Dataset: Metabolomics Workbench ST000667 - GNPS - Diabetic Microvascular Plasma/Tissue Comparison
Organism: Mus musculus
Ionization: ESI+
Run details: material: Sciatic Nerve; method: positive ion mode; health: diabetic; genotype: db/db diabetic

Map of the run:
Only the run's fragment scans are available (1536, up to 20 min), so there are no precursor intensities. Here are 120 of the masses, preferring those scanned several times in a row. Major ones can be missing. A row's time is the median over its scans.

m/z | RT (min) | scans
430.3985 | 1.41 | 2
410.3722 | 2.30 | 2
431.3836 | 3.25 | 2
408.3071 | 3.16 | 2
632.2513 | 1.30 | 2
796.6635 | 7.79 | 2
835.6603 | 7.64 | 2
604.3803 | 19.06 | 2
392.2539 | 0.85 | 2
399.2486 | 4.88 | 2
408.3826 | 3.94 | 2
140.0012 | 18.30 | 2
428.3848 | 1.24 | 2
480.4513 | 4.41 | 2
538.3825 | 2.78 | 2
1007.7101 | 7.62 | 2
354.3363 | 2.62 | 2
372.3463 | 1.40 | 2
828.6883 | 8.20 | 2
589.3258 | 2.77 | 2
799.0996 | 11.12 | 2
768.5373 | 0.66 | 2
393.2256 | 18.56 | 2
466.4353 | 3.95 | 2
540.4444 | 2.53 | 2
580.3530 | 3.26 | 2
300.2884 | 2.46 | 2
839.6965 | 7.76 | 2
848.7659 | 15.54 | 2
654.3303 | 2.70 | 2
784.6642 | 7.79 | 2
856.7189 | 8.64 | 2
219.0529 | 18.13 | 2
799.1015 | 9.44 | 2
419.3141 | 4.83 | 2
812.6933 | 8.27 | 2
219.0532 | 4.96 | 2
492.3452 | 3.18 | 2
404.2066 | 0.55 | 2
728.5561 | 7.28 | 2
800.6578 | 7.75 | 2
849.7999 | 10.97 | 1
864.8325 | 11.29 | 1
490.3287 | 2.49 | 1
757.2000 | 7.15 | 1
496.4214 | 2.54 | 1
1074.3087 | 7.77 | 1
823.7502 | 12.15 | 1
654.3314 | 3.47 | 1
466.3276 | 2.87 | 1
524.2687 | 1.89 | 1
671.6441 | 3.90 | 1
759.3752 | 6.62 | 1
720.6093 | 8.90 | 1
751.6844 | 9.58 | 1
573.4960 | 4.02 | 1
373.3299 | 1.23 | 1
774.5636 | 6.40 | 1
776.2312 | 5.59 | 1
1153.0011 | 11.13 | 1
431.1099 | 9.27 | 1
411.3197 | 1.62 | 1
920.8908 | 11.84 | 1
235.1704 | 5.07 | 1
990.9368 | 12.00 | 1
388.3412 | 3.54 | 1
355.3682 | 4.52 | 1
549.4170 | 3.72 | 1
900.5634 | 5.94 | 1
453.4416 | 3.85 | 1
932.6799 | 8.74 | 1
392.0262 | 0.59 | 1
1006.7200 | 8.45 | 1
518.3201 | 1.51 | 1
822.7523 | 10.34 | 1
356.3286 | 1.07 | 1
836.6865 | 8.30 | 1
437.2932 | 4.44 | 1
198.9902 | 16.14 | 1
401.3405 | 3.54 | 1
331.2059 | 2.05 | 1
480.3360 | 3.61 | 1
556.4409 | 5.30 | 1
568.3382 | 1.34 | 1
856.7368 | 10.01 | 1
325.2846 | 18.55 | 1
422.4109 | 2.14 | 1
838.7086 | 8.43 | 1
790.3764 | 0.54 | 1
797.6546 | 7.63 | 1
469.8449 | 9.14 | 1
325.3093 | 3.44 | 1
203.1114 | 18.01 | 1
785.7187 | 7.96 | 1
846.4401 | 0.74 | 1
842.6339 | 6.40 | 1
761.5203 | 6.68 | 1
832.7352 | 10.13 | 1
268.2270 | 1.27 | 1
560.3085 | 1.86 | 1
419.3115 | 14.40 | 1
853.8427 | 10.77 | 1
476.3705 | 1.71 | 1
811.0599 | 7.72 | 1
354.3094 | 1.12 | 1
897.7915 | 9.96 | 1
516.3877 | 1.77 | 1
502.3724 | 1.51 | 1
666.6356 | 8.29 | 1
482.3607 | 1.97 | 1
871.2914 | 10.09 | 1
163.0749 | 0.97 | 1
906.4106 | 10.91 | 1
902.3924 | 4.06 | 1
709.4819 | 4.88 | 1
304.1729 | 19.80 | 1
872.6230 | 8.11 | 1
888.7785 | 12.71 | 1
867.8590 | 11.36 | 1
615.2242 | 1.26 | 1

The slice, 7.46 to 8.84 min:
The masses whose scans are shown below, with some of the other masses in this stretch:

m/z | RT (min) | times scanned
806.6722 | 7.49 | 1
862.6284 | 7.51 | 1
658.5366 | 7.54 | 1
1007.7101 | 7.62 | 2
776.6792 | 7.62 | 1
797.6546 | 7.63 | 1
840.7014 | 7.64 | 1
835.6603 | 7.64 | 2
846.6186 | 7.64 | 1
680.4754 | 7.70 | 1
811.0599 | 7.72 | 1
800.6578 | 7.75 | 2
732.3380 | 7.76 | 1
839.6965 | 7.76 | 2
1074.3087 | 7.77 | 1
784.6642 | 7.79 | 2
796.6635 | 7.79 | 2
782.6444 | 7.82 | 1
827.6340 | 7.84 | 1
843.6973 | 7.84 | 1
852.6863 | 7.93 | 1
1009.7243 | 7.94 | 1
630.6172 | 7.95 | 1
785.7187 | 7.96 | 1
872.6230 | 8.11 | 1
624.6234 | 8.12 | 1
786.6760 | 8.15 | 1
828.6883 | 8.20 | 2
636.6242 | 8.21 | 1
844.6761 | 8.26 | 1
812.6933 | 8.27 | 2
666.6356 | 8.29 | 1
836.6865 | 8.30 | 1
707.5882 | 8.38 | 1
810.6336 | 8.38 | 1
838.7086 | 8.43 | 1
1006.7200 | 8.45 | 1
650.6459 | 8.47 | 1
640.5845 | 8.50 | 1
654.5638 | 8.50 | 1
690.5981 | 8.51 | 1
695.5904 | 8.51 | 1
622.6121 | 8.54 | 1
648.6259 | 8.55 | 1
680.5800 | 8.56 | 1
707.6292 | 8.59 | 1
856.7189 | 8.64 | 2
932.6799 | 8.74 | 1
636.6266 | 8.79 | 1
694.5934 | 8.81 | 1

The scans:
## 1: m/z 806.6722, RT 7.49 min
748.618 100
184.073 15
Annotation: Tentative composition C44H93N3O7P+. Estimated probability 0.53.
Assigned peaks: 748.618 = C42H87NO7P+ loss of C2H6N2

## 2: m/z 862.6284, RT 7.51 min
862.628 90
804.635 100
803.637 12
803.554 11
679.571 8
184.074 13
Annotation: Tentative composition C50H89NO8P+.

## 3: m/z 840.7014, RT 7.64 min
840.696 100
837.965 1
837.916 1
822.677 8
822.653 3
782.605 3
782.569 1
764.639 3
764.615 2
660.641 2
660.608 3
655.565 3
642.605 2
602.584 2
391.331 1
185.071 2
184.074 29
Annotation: Probably SM 44:3;O2, C49H95N2O6P, as [M+H]+. The selected precursor is its M+1 isotope peak. Estimated probability 0.75.

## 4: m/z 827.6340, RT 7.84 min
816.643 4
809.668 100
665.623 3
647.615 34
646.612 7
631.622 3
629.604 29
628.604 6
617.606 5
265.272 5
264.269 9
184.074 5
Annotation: Composition C49H88NaO8+; not identified further. This ion alone may not settle the call.

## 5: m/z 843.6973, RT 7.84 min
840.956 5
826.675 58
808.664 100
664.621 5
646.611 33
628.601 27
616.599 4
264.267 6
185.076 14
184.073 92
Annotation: Neutral losses: NH3 to 826.675, H2O + NH3 to 808.664.

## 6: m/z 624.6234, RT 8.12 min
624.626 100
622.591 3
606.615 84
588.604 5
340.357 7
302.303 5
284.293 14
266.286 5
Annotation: Cer 40:0;O2, C40H81NO3, [M+H]+ (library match). Belongs to ceramide.
Assigned peaks: 266.286 = C18H36N+; 284.293 = C18H38NO+; 340.357 = C22H46NO+; 606.615 = C40H80NO2+ loss of H2O; 624.626 = precursor

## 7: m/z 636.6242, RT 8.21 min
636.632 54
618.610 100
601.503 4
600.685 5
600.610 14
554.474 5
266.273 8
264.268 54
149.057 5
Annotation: Composition C41H82NO3+; not identified further. This scan alone may not settle the call.

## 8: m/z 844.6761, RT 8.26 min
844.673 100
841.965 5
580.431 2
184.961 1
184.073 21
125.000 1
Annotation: Level 3: PC 40:1 | C48H94NO8P | [M+H]+.
Assigned peaks: 125.000 = C2H6O4P+; 184.073 = C5H15NO4P+; 580.431 = C30H63NO7P+; 844.673 = precursor

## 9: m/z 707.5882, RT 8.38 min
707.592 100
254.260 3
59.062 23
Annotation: Tentative composition C42H79N2O6+. This ion alone may not settle the call.

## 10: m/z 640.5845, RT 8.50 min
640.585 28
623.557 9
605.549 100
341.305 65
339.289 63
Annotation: [M+NH4]+ of DG 18:0_18:1, C39H74O5 (rule-based lipid annotation).
Assigned peaks: 339.289 = C21H39O3+; 341.305 = C21H41O3+; 605.549 = C39H73O4+ loss of H2O + NH3; 640.585 = precursor

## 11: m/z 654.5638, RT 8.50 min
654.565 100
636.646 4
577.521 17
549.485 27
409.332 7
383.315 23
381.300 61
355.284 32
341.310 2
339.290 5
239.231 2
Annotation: Ion C39H76NO6+, likely [M+NH4]+ of C39H72O6; structure open. Estimated probability 0.98. Likely class: Glycerolipids.
Assigned peaks: 339.290 = C21H39O3+; 355.284 = C21H39O4+; 381.300 = C23H41O4+; 383.315 = C23H43O4+; 409.332 = C25H45O4+; 549.485 = C35H65O4+; 577.521 = C37H69O4+ loss of C2H7NO2; 654.565 = precursor

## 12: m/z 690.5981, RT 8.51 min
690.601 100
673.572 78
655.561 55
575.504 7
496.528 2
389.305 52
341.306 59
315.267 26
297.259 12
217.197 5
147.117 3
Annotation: [M+NH4]+ of DG 18:0_22:4, C43H76O5 (rule-based lipid annotation).
Assigned peaks: 217.197 = C16H25+; 297.259 = C22H33+; 315.267 = C22H35O+; 341.306 = C21H41O3+; 389.305 = C25H41O3+; 575.504 = C37H67O4+; 690.601 = precursor

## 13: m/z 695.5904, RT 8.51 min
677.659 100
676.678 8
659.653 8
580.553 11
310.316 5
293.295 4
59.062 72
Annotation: Composition C41H79N2O6+; not identified further. This ion alone may not settle the call.

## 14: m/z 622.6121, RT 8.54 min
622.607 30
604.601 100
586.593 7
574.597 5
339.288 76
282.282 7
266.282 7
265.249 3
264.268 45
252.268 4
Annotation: Fragments are those of a ceramide. Mass fits Cer 18:1;O2/22:0, C40H79NO3, as [M+H]+.
Assigned peaks: 264.268 = C18H34N+; 339.288 = C21H39O3+; 586.593 = C40H76NO+ loss of 2 H2O; 604.601 = C40H78NO2+ loss of H2O; 622.607 = precursor

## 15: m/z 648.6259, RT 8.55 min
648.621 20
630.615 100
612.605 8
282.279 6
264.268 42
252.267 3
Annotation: Fragments are those of a ceramide. Mass fits Cer 18:1;O2/24:1, C42H81NO3, as [M+H]+.
Assigned peaks: 264.268 = C18H34N+; 282.279 = C18H36NO+; 612.605 = C42H78NO+ loss of 2 H2O; 630.615 = C42H80NO2+ loss of H2O

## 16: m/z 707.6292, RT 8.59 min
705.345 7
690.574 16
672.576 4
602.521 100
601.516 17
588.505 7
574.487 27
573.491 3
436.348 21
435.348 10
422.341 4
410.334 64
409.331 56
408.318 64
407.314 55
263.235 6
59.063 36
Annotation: Tentative composition C43H83N2O5+. This ion alone may not settle the call.

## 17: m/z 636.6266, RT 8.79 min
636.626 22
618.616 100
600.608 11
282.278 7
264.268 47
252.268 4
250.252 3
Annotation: The fragments point to ceramide: Cer 18:1;O2/23:0, C41H81NO3, [M+H]+.
Assigned peaks: 252.268 = C17H34N+; 264.268 = C18H34N+; 282.278 = C18H36NO+; 600.608 = C41H78NO+ loss of 2 H2O; 618.616 = C41H80NO2+ loss of H2O; 636.626 = precursor

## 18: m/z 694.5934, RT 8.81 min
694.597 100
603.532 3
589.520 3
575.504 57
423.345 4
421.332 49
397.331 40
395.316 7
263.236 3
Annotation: Ion C42H80NO6+, likely [M+NH4]+ of C42H76O6; structure open. Estimated probability 0.97. Likely class: Glycerolipids.
Assigned peaks: 263.236 = C18H31O+; 395.316 = C24H43O4+; 397.331 = C24H45O4+; 421.332 = C26H45O4+; 423.345 = C26H47O4+; 575.504 = C37H67O4+; 589.520 = C38H69O4+; 603.532 = C39H71O4+ loss of C3H9NO2; 694.597 = precursor

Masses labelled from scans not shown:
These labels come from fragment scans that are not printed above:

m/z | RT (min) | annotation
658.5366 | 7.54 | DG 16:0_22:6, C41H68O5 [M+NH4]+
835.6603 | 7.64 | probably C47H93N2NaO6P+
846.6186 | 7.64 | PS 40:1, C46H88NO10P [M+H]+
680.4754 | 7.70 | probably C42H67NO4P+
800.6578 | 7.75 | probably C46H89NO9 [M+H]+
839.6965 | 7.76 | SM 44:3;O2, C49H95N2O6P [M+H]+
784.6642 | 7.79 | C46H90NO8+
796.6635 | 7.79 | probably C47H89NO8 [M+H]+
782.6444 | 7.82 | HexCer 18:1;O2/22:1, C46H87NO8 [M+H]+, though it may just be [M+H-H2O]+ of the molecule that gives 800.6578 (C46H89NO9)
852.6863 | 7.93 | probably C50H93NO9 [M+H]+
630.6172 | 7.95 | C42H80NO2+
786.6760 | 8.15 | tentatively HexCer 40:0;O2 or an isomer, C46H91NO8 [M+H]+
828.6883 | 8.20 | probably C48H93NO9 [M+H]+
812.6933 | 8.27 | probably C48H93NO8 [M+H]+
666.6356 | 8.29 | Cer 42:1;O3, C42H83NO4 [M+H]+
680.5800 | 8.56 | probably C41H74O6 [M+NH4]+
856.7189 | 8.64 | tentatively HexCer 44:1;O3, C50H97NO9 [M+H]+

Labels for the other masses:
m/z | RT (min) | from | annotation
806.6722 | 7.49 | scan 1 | tentatively C44H93N3O7P+
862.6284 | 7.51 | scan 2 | tentatively C50H89NO8P+
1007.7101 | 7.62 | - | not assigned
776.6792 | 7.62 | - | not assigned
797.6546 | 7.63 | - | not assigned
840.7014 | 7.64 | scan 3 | perhaps an isotope peak of C49H96N2O6P+
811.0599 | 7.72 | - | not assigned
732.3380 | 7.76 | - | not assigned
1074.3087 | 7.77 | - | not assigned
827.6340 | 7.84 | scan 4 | probably C49H88NaO8+
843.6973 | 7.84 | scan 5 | not assigned
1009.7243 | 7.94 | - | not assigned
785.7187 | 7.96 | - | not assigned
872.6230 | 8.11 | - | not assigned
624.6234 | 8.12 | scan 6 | putatively Cer 40:0;O2, C40H81NO3 [M+H]+
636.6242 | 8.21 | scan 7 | probably C41H82NO3+
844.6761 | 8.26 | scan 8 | PC 40:1, C48H94NO8P [M+H]+
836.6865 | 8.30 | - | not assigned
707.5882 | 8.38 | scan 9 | tentatively C42H79N2O6+
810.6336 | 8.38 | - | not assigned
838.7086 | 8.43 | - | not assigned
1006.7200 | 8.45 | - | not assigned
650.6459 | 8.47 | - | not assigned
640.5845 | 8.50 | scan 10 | DG 18:0_18:1, C39H74O5 [M+NH4]+
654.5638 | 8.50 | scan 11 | probably C39H72O6 [M+NH4]+
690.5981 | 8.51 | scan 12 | DG 18:0_22:4, C43H76O5 [M+NH4]+
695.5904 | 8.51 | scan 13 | probably C41H79N2O6+
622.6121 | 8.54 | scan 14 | Cer 18:1;O2/22:0, C40H79NO3 [M+H]+
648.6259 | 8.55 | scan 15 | Cer 18:1;O2/24:1, C42H81NO3 [M+H]+
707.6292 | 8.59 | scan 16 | tentatively C43H83N2O5+
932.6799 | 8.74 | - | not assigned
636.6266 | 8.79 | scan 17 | Cer 18:1;O2/23:0, C41H81NO3 [M+H]+
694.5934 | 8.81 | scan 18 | probably C42H76O6 [M+NH4]+